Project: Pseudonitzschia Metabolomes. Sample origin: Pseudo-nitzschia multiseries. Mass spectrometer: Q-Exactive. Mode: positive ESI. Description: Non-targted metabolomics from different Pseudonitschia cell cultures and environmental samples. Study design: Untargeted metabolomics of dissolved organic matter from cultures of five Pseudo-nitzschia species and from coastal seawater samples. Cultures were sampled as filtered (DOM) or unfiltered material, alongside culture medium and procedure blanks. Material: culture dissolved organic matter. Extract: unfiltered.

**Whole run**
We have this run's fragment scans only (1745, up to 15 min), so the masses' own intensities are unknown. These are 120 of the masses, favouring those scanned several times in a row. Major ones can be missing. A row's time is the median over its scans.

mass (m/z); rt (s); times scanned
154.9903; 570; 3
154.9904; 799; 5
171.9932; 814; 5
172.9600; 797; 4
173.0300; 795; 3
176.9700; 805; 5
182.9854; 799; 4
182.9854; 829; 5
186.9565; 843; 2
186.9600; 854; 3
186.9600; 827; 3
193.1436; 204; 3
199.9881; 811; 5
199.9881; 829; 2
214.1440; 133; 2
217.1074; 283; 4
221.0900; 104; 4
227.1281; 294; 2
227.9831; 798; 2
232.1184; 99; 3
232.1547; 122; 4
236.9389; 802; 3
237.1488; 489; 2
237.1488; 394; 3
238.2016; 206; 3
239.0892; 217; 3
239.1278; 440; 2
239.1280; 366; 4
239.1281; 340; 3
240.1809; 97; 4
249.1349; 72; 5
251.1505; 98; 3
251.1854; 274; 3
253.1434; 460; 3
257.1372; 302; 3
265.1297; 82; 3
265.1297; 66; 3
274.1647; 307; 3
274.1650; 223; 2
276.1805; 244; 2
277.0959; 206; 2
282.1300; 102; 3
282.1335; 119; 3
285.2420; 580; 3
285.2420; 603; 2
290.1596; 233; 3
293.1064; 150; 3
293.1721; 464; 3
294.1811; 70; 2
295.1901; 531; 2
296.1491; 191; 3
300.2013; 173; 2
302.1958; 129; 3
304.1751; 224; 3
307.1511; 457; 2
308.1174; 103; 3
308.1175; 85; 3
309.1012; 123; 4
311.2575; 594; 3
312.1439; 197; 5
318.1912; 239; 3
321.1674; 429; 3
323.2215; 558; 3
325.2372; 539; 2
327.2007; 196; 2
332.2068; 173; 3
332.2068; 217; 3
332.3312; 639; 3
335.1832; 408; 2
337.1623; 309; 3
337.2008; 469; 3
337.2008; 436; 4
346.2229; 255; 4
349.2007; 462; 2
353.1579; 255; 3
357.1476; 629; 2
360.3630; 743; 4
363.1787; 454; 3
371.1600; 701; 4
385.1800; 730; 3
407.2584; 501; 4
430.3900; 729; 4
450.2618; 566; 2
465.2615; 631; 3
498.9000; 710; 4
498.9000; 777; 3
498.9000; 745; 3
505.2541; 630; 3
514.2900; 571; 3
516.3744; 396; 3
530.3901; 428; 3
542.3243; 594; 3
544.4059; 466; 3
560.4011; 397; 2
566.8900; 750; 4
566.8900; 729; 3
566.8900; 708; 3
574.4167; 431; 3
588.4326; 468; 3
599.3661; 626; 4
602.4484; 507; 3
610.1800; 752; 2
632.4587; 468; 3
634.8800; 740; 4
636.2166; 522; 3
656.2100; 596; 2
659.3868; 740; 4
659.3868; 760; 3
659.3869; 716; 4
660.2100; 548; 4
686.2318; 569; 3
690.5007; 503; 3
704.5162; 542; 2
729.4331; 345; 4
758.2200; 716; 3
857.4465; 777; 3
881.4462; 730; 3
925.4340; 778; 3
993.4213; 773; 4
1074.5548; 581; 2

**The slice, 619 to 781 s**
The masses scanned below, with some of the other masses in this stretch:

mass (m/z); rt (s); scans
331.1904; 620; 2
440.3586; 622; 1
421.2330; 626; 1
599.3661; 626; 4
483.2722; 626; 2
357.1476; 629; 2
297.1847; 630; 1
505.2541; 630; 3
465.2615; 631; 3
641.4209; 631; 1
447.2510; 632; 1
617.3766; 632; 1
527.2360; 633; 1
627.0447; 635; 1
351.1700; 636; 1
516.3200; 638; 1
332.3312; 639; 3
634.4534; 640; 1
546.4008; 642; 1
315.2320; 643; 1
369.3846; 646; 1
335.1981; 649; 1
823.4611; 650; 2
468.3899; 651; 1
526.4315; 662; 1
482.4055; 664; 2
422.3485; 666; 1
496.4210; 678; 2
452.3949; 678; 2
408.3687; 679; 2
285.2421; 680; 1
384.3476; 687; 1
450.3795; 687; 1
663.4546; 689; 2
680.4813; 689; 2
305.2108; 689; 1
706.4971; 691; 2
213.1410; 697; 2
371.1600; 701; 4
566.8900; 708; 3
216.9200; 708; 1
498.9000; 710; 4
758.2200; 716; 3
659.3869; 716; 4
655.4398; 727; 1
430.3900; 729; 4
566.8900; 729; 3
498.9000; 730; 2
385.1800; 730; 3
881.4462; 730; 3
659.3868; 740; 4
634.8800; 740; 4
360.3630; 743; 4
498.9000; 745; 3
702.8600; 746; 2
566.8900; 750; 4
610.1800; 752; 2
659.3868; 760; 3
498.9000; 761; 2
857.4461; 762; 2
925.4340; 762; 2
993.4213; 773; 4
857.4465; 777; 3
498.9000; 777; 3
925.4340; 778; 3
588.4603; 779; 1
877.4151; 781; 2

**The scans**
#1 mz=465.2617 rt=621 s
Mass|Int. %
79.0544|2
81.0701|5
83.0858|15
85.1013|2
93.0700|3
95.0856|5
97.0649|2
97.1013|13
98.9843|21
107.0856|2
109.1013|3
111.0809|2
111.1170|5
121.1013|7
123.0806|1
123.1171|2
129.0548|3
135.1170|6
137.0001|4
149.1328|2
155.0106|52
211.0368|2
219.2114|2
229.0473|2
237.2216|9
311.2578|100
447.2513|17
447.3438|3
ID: Tentative composition C22H42O8P+. (p = 0.81).
Assigned peaks:
81.0701 = C6H9+
83.0858 = C6H11+
95.0856 = C7H11+
97.1013 = C7H13+
98.9843 = H4O4P+
111.1170 = C8H15+
121.1013 = C9H13+
135.1170 = C10H15+
155.0106 = C3H8O5P+
237.2216 = C16H29O+
311.2578 = C19H35O3+
447.2513 = C22H40O7P+

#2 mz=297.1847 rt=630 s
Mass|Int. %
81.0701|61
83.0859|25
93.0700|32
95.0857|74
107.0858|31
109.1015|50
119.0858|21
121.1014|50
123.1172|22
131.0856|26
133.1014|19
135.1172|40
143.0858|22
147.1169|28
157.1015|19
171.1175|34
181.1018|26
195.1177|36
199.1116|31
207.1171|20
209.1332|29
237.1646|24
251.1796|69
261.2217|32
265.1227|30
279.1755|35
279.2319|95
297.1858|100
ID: Tentative composition C20H25O2+. (p = 0.80).
Assigned peaks:
81.0701 = C6H9+
83.0859 = C6H11+
93.0700 = C7H9+
95.0857 = C7H11+
107.0858 = C8H11+
109.1015 = C8H13+
119.0858 = C9H11+
121.1014 = C9H13+
123.1172 = C9H15+
131.0856 = C10H11+
133.1014 = C10H13+
135.1172 = C10H15+
143.0858 = C11H11+
147.1169 = C11H15+
157.1015 = C12H13+
171.1175 = C13H15+
181.1018 = C14H13+
195.1177 = C15H15+
199.1116 = C14H15O+
207.1171 = C16H15+
209.1332 = C16H17+
237.1646 = C18H21+
251.1796 = C19H23+
279.1755 = C20H23O+
297.1858 = C20H25O2+ (precursor)

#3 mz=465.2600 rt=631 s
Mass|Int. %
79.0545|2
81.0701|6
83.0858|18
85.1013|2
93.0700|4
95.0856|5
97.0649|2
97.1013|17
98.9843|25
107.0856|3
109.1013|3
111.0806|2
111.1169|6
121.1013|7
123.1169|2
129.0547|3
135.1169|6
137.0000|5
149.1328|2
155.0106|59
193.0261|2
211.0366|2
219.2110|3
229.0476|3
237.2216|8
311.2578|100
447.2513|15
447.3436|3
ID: Tentative composition C22H42O8P+. (p = 0.81).
Assigned peaks:
81.0701 = C6H9+
83.0858 = C6H11+
95.0856 = C7H11+
97.1013 = C7H13+
98.9843 = H4O4P+
111.1169 = C8H15+
121.1013 = C9H13+
135.1169 = C10H15+
137.0000 = C3H6O4P+
155.0106 = C3H8O5P+
237.2216 = C16H29O+
311.2578 = C19H35O3+
447.2513 = C22H40O7P+

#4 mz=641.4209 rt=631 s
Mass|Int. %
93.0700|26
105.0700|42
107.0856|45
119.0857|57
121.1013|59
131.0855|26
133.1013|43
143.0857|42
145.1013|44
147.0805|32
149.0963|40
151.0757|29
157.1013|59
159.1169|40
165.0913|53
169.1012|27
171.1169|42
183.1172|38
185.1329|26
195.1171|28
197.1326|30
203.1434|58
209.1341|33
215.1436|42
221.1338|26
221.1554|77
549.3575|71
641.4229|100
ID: Ion formula C42H57O5+; adduct and structure open. (p = 0.95). Class: Prenol lipids.
Chance of each structure for C42H58O6 [M+H-H2O]+:
Fucoxanthin, CC(=O)OC1CC(C)(C)C(=C=CC(C)=CC=CC(C)=CC=CC=C(C)C=CC=C(C)C(=O)CC23OC2(C)CC(O)CC3(C)C)C(C)(O)C1 (23%)
not listed (77%)
Assigned peaks:
93.0700 = C7H9+
105.0700 = C8H9+
107.0856 = C8H11+
119.0857 = C9H11+
121.1013 = C9H13+
131.0855 = C10H11+
133.1013 = C10H13+
143.0857 = C11H11+
145.1013 = C11H13+
147.0805 = C10H11O+
149.0963 = C10H13O+
151.0757 = C9H11O2+
157.1013 = C12H13+
159.1169 = C12H15+
165.0913 = C10H13O2+
169.1012 = C13H13+
171.1169 = C13H15+
183.1172 = C14H15+
185.1329 = C14H17+
195.1171 = C15H15+
197.1326 = C15H17+
203.1434 = C14H19O+
215.1436 = C15H19O+
221.1338 = C17H17+
549.3575 = C35H49O5+
641.4229 = C42H57O5+ (precursor)

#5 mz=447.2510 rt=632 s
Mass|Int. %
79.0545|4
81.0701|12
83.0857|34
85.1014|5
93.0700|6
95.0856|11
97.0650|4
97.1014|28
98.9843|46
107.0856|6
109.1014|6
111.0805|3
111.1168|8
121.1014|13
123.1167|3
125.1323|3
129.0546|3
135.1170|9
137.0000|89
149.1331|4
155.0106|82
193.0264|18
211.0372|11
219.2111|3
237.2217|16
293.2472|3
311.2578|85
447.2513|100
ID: Tentative composition C22H40O7P+. (p = 0.78).
Assigned peaks:
79.0545 = C6H7+
81.0701 = C6H9+
83.0857 = C6H11+
85.1014 = C6H13+
93.0700 = C7H9+
95.0856 = C7H11+
97.0650 = C6H9O+
97.1014 = C7H13+
98.9843 = H4O4P+
107.0856 = C8H11+
109.1014 = C8H13+
111.1168 = C8H15+
121.1014 = C9H13+
135.1170 = C10H15+
137.0000 = C3H6O4P+
149.1331 = C11H17+
155.0106 = C3H8O5P+
193.0264 = C6H10O5P+
211.0372 = C6H12O6P+
237.2217 = C16H29O+
311.2578 = C19H35O3+
447.2513 = C22H40O7P+ (precursor)

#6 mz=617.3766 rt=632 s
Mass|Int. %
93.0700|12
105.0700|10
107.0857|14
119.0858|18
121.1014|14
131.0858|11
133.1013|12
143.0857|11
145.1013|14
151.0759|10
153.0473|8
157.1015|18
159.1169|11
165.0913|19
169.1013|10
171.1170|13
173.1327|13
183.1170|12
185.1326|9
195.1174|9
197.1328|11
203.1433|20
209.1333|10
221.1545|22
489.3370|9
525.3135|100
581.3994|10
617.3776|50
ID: By mass alone: 173.1327 C13H17+, 171.1170 C13H15+, 169.1013 C13H13+, 159.1169 C12H15+, 157.1015 C12H13+, 145.1013 C11H13+, 143.0857 C11H11+, 133.1013 C10H13+, 131.0858 C10H11+, 121.1014 C9H13+, 119.0858 C9H11+, 107.0857 C8H11+, 105.0700 C8H9+, 93.0700 C7H9+.

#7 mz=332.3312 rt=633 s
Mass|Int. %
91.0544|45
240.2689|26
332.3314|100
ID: Benzyl-dimethyl-tetradecylammonium, CCCCCCCCCCCCCC[N+](C)(C)Cc1ccccc1 or a close isomer (C23H42N, [M]+). (p = 0.97). Class: Benzene and substituted derivatives.
Assigned peaks:
91.0544 = C7H7+
240.2689 = C16H34N+
332.3314 = C23H42N+ (precursor)

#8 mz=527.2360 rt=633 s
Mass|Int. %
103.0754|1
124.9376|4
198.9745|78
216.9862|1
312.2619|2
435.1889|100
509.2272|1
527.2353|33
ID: Ranked ion formulas (unconfirmed): C26H36N2NaO8+, score 0.34.

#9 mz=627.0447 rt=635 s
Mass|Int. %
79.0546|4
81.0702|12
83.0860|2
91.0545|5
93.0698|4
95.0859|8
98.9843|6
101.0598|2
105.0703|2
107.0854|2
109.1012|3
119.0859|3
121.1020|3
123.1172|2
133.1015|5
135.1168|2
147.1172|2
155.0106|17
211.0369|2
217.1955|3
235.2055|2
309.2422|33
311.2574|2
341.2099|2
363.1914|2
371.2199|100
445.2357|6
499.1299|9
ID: By mass alone: 95.0859 C7H11+, 81.0702 C6H9+.

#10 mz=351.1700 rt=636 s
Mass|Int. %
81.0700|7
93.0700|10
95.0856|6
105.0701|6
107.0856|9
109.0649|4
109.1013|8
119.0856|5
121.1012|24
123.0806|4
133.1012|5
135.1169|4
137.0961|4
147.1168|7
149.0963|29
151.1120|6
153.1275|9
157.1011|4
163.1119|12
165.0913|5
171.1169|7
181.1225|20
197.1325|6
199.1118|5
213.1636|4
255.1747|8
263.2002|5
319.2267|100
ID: By mass alone: 171.1169 C13H15+, 153.1275 C10H17O+, 151.1120 C10H15O+, 149.0963 C10H13O+, 147.1168 C11H15+, 133.1012 C10H13+, 121.1012 C9H13+, 119.0856 C9H11+, 109.1013 C8H13+, 107.0856 C8H11+, 105.0701 C8H9+, 95.0856 C7H11+, 93.0700 C7H9+, 81.0700 C6H9+.

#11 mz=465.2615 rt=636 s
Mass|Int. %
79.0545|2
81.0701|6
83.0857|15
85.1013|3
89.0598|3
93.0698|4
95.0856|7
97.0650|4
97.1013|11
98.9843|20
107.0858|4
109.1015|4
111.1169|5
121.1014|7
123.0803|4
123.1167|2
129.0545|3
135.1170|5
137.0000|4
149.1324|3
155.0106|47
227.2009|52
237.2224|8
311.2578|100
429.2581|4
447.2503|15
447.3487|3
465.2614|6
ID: A weak lead: LPG 16:1, C22H43O9P, [M+H-H2O]+. (p = 0.58).
Assigned peaks:
81.0701 = C6H9+
83.0857 = C6H11+
95.0856 = C7H11+
97.1013 = C7H13+
98.9843 = H4O4P+
109.1015 = C8H13+
111.1169 = C8H15+
121.1014 = C9H13+
135.1170 = C10H15+
155.0106 = C3H8O5P+
227.2009 = C14H27O2+
237.2224 = C16H29O+
311.2578 = C19H35O3+
447.2503 = C22H40O7P+
465.2614 = C22H42O8P+ (precursor)

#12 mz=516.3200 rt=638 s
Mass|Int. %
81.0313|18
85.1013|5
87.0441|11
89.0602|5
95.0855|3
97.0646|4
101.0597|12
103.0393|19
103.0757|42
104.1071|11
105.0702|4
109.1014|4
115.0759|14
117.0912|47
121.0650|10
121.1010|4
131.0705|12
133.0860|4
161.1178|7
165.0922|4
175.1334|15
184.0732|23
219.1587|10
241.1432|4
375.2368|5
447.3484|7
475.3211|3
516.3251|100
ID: By mass alone: 161.1178 C8H17O3+, 133.0860 C6H13O3+, 131.0705 C6H11O3+, 121.1010 C9H13+, 121.0650 C8H9O+, 117.0912 C6H13O2+, 115.0759 C6H11O2+, 109.1014 C8H13+, 105.0702 C8H9+, 104.1071 C5H14NO+, 103.0757 C5H11O2+, 103.0393 C4H7O3+, 95.0855 C7H11+, 89.0602 C4H9O2+, 87.0441 C4H7O2+, 85.1013 C6H13+.

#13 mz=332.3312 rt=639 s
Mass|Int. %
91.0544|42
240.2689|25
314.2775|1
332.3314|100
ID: Tentatively Benzyl-dimethyl-tetradecylammonium, CCCCCCCCCCCCCC[N+](C)(C)Cc1ccccc1 or a related isomer (C23H42N, [M]+). (p = 0.60). Class: Benzene and substituted derivatives.
Assigned peaks:
91.0544 = C7H7+
240.2689 = C16H34N+
332.3314 = C23H42N+ (precursor)

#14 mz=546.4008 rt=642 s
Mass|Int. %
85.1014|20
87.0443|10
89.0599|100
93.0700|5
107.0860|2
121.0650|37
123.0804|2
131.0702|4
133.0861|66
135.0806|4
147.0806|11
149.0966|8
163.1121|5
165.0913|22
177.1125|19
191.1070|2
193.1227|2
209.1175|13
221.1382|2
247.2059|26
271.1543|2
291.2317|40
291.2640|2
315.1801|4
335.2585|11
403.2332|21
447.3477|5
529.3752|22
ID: Tentatively CCCCCCCCCc1ccc(OCCOCCOCCOCCOCCOCCOCCO)cc1 or a related isomer (C29H52O8, [M+NH4]+). (p = 0.52). Class: Benzene and substituted derivatives.
Chance of each structure for C29H52O8 [M+NH4]+:
CCCCCCCCCc1ccc(OCCOCCOCCOCCOCCOCCOCCO)cc1 (22%)
CCCCCCC(C)(C)c1ccc(OCCOCCOCCOCCOCCOCCOCCO)cc1 (18%)
not listed (60%)
Assigned peaks:
85.1014 = C6H13+
87.0443 = C4H7O2+
93.0700 = C7H9+
121.0650 = C8H9O+
135.0806 = C9H11O+
147.0806 = C10H11O+
149.0966 = C10H13O+
163.1121 = C11H15O+
165.0913 = C10H13O2+
209.1175 = C12H17O3+
247.2059 = C17H27O+
291.2317 = C19H31O2+
315.1801 = C16H27O6+
403.2332 = C20H35O8+
447.3477 = C28H47O4+
529.3752 = C29H53O8+

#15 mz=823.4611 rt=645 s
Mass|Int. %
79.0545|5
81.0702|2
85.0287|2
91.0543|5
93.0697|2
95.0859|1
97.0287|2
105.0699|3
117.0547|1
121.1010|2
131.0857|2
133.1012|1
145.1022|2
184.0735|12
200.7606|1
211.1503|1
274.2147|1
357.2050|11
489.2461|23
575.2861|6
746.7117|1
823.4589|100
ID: By mass alone: 145.1022 C11H13+, 133.1012 C10H13+, 131.0857 C10H11+, 121.1010 C9H13+, 105.0699 C8H9+, 97.0287 C5H5O2+, 95.0859 C7H11+, 93.0697 C7H9+, 91.0543 C7H7+, 85.0287 C4H5O2+, 81.0702 C6H9+, 79.0545 C6H7+.

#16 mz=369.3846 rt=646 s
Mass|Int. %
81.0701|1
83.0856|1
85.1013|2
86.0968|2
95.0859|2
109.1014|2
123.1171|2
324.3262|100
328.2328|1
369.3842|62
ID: Tentatively Stearamidopropyl dimethylamine, CCCCCCCCCCCCCCCCCC(=O)NCCCN(C)C or a related isomer (C23H48N2O, [M+H]+). (p = 0.52). Class: Fatty Acyls.
Chance of each structure for C23H48N2O [M+H]+:
Stearamidopropyl dimethylamine, CCCCCCCCCCCCCCCCCC(=O)NCCCN(C)C (48%)
not listed (52%)
Assigned peaks:
324.3262 = C21H42NO+
369.3842 = C23H49N2O+ (precursor)

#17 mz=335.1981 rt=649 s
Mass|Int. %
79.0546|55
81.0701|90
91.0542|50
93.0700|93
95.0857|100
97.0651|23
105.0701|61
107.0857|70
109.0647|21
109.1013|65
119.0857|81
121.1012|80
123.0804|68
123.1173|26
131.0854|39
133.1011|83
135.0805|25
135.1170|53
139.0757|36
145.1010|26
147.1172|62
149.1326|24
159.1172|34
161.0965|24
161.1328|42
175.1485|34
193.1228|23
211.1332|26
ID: Ranked ion formulas (unconfirmed): C16H32O5P+, score 0.56; C21H28NaO2+, score 0.09. Top candidate: [M+H]+ of C16H31O5P. If C16H32O5P+: fragment formulas: 175.1485 C13H19+, 161.1328 C12H17+, 161.0965 C11H13O+, 159.1172 C12H15+, 149.1326 C11H17+, 147.1172 C11H15+, 145.1010 C11H13+, 139.0757 C8H11O2+, 135.1170 C10H15+, 135.0805 C9H11O+, 133.1011 C10H13+, 131.0854 C10H11+, 123.1173 C9H15+, 123.0804 C8H11O+, 121.1012 C9H13+, 119.0857 C9H11+, 109.1013 C8H13+, 109.0647 C7H9O+, 107.0857 C8H11+, 105.0701 C8H9+, 97.0651 C6H9O+, 95.0857 C7H11+, 93.0700 C7H9+, 91.0542 C7H7+, 81.0701 C6H9+, 79.0546 C6H7+.

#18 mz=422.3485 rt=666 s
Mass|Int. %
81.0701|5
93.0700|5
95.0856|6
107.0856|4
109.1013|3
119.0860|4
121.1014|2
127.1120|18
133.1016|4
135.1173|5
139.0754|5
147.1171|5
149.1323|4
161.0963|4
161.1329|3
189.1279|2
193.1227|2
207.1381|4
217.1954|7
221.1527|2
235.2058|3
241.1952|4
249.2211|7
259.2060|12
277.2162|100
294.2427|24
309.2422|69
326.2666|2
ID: Tentative composition C22H48NO6+. This scan alone may not settle the call. Some main peaks are unassigned, so the spectrum may be mixed.

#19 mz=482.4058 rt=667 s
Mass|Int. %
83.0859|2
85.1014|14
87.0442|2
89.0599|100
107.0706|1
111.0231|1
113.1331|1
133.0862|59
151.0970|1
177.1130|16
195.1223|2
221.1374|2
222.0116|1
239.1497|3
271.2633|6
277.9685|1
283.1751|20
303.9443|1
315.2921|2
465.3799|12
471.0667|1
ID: Likely formula C25H52O7 ([M+NH4]+, ion C25H56NO7+). (p = 0.87). Class: Organooxygen compounds.
Chance of each structure for C25H52O7 [M+NH4]+:
CCCCCCCCCCCCCOCCOCCOCCOCCOCCOCCO (27%)
CCCCCCCCCCCC(C)OCCOCCOCCOCCOCCOCCO (in silico) (8%)
not listed (65%)
Assigned peaks:
85.1014 = C6H13+
283.1751 = C12H27O7+
465.3799 = C25H53O7+

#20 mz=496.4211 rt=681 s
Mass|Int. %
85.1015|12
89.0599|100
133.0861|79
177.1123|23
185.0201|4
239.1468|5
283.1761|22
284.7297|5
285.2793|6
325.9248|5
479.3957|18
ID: Likely formula C26H54O7 ([M+NH4]+, ion C26H58NO7+). (p = 0.89).
Assigned peaks:
85.1015 = C6H13+
283.1761 = C12H27O7+
479.3957 = C26H55O7+

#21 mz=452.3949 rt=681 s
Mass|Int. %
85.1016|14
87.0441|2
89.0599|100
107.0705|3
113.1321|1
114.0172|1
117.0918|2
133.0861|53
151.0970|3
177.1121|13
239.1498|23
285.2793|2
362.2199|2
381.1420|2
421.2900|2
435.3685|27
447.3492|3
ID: [M+NH4]+ of C24H50O6; probably CCCCCCCCCCCCCCOCCOCCOCCOCCOCCO or a near isomer. (p = 0.73). Class: Organooxygen compounds.
Assigned peaks:
85.1016 = C6H13+
239.1498 = C10H23O6+
435.3685 = C24H51O6+

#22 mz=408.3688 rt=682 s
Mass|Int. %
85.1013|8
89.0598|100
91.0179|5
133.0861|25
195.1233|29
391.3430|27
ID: Tentatively 2-[2-[2-(2-tetradecoxyethoxy)ethoxy]ethoxy]ethanol, CCCCCCCCCCCCCCOCCOCCOCCOCCO or a related isomer (C22H46O5, [M+NH4]+). (p = 0.62). Class: Organooxygen compounds.
Assigned peaks:
85.1013 = C6H13+
195.1233 = C8H19O5+
391.3430 = C22H47O5+

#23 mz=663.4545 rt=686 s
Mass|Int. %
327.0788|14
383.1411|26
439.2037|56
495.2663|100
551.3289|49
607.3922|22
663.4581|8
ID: [M+H]+ of Tris(2,4-di-tert-butylphenyl)phosphate (C42H63O4P); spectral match. CC(C)(C)c1ccc(OP(=O)(Oc2ccc(C(C)(C)C)cc2C(C)(C)C)Oc2ccc(C(C)(C)C)cc2C(C)(C)C)c(C(C)(C)C)c1 Regioisomers cannot be ruled out by MS2. Compound class: Organic phosphoric acids and derivatives.
Assigned peaks:
383.1411 = C22H24O4P+
439.2037 = C26H32O4P+
495.2663 = C30H40O4P+
551.3289 = C34H48O4P+
607.3922 = C38H56O4P+
663.4581 = C42H64O4P+ (precursor)

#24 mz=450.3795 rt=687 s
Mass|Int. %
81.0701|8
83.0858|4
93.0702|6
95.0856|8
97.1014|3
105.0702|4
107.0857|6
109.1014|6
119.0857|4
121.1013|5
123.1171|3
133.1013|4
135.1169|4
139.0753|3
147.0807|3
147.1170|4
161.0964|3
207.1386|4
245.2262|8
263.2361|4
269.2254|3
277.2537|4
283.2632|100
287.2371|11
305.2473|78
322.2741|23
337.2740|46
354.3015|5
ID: Ion formula C24H52NO6+; adduct and structure open. Some main peaks are unassigned, so the spectrum may be mixed.

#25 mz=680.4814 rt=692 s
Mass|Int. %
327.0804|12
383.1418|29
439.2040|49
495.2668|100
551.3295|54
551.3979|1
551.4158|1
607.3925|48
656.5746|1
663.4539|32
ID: Comes out with scan 23, and the two masses fit one molecule, C42H63O4P, as [M+H]+ there and [M+NH4]+ here. [M+NH4]+ of C42H63O4P, probably Tris(2,4-di-tert-butylphenyl)phosphate, CC(C)(C)c1ccc(OP(=O)(Oc2ccc(C(C)(C)C)cc2C(C)(C)C)Oc2ccc(C(C)(C)C)cc2C(C)(C)C)c(C(C)(C)C)c1. (p = 0.84). Class: Organic phosphoric acids and derivatives.
Chance of each structure for C42H63O4P [M+NH4]+:
Tris(2,4-di-tert-butylphenyl)phosphate, CC(C)(C)c1ccc(OP(=O)(Oc2ccc(C(C)(C)C)cc2C(C)(C)C)Oc2ccc(C(C)(C)C)cc2C(C)(C)C)c(C(C)(C)C)c1 (84%)
not listed (16%)
Assigned peaks:
383.1418 = C22H24O4P+
439.2040 = C26H32O4P+
495.2668 = C30H40O4P+
551.3295 = C34H48O4P+
607.3925 = C38H56O4P+
663.4539 = C42H64O4P+

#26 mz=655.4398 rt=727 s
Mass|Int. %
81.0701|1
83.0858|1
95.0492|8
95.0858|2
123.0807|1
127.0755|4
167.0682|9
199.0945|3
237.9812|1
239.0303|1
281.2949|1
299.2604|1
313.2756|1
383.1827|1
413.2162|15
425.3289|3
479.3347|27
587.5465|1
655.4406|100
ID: By mass alone: 127.0755 C7H11O2+, 95.0858 C7H11+, 95.0492 C6H7O+.

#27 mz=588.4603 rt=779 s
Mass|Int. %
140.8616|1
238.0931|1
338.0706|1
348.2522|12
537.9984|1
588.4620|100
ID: Tentative composition C34H63NNaO5+. (p = 0.62).
Chance of each structure for C34H63NO5 [M+Na]+:
CC(C)CCCCCCCC=CCCC(=O)OC(CCCCCCCCCCCC(C)C)CC(=O)NCC(=O)O (37%)
not listed (63%)

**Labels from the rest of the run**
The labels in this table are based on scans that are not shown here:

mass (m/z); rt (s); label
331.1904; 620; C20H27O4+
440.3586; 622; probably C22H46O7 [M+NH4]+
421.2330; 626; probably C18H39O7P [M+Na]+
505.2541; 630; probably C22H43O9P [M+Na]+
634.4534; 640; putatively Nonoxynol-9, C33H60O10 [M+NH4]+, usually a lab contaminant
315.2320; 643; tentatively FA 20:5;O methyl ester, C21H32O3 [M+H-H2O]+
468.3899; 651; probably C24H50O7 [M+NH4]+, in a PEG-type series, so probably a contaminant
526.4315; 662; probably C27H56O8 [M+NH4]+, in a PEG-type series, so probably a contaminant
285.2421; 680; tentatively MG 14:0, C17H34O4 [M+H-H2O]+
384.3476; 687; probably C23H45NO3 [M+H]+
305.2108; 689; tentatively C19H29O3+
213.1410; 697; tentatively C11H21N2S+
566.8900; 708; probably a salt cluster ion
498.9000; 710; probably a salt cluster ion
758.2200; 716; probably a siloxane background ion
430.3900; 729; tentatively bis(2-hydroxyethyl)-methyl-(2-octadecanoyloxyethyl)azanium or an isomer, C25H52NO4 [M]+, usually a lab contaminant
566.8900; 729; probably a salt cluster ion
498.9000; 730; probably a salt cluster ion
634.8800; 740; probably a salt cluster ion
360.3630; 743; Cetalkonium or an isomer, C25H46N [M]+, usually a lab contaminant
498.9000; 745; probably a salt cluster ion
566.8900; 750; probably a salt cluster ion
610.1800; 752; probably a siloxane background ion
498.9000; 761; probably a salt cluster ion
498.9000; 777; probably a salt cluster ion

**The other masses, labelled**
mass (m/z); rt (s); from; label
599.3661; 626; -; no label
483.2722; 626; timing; probably [M+H]+ of the molecule that gives 465.2615 (tentatively LPG 16:1)
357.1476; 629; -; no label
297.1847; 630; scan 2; tentatively C20H25O2+
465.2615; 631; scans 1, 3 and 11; tentatively LPG 16:1, C22H43O9P [M+H-H2O]+
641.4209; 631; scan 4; C42H57O5+
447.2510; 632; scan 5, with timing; probably [M+H-2H2O]+ of the molecule that gives 465.2615 (tentatively LPG 16:1)
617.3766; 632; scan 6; no label
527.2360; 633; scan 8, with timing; probably [M+2Na-H]+ of the molecule that gives 505.2541 (C22H43O9P)
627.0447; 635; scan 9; no label
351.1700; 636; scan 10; no label
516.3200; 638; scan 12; no label
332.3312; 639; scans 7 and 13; Benzyl-dimethyl-tetradecylammonium or an isomer, C23H42N [M]+, usually a lab contaminant
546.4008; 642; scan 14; tentatively CCCCCCCCCc1ccc(OCCOCCOCCOCCOCCOCCOCCO)cc1 or an isomer, C29H52O8 [M+NH4]+, usually a lab contaminant
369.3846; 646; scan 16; tentatively Stearamidopropyl dimethylamine or an isomer, C23H48N2O [M+H]+, usually a lab contaminant
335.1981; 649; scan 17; no label
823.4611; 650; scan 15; no label
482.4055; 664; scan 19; probably C25H52O7 [M+NH4]+, in a PEG-type series, so probably a contaminant
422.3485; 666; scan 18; tentatively C22H48NO6+ (the spectrum may be mixed)
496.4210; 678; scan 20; probably C26H54O7 [M+NH4]+, in a PEG-type series, so probably a contaminant
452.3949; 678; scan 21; likely CCCCCCCCCCCCCCOCCOCCOCCOCCOCCO or an isomer, C24H50O6 [M+NH4]+, usually a lab contaminant
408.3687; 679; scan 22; tentatively 2-[2-[2-(2-tetradecoxyethoxy)ethoxy]ethoxy]ethanol or an isomer, C22H46O5 [M+NH4]+, usually a lab contaminant
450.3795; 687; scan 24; probably C24H52NO6+ (the spectrum may be mixed)
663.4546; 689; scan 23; putatively Tris(2,4-di-tert-butylphenyl)phosphate, C42H63O4P [M+H]+, usually a lab contaminant
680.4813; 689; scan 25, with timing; probably [M+NH4]+ of the molecule that gives 663.4546 (putatively Tris(2,4-di-tert-butylphenyl)phosphate), usually a lab contaminant
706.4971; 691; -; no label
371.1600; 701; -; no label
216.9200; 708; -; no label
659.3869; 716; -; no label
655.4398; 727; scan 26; no label
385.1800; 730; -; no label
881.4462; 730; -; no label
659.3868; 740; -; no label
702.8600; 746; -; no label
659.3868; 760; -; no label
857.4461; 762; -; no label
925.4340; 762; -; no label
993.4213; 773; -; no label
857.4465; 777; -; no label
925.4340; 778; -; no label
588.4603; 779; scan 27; tentatively C34H63NNaO5+
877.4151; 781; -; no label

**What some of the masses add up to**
- At 630 s, 2 masses probably come from one molecule, C22H43O9P: 505.2541 [M+Na]+ and 527.2360 [M+2Na-H]+.
- At 631 s, 3 masses probably come from one molecule, tentatively LPG 16:1 (C22H43O9P): 465.2615 [M+H-H2O]+, 483.2722 [M+H]+ and 447.2510 [M+H-2H2O]+.
- At 689 s, 2 masses probably come from one molecule, putatively Tris(2,4-di-tert-butylphenyl)phosphate (C42H63O4P), usually a lab contaminant: 663.4546 [M+H]+ and 680.4813 [M+NH4]+.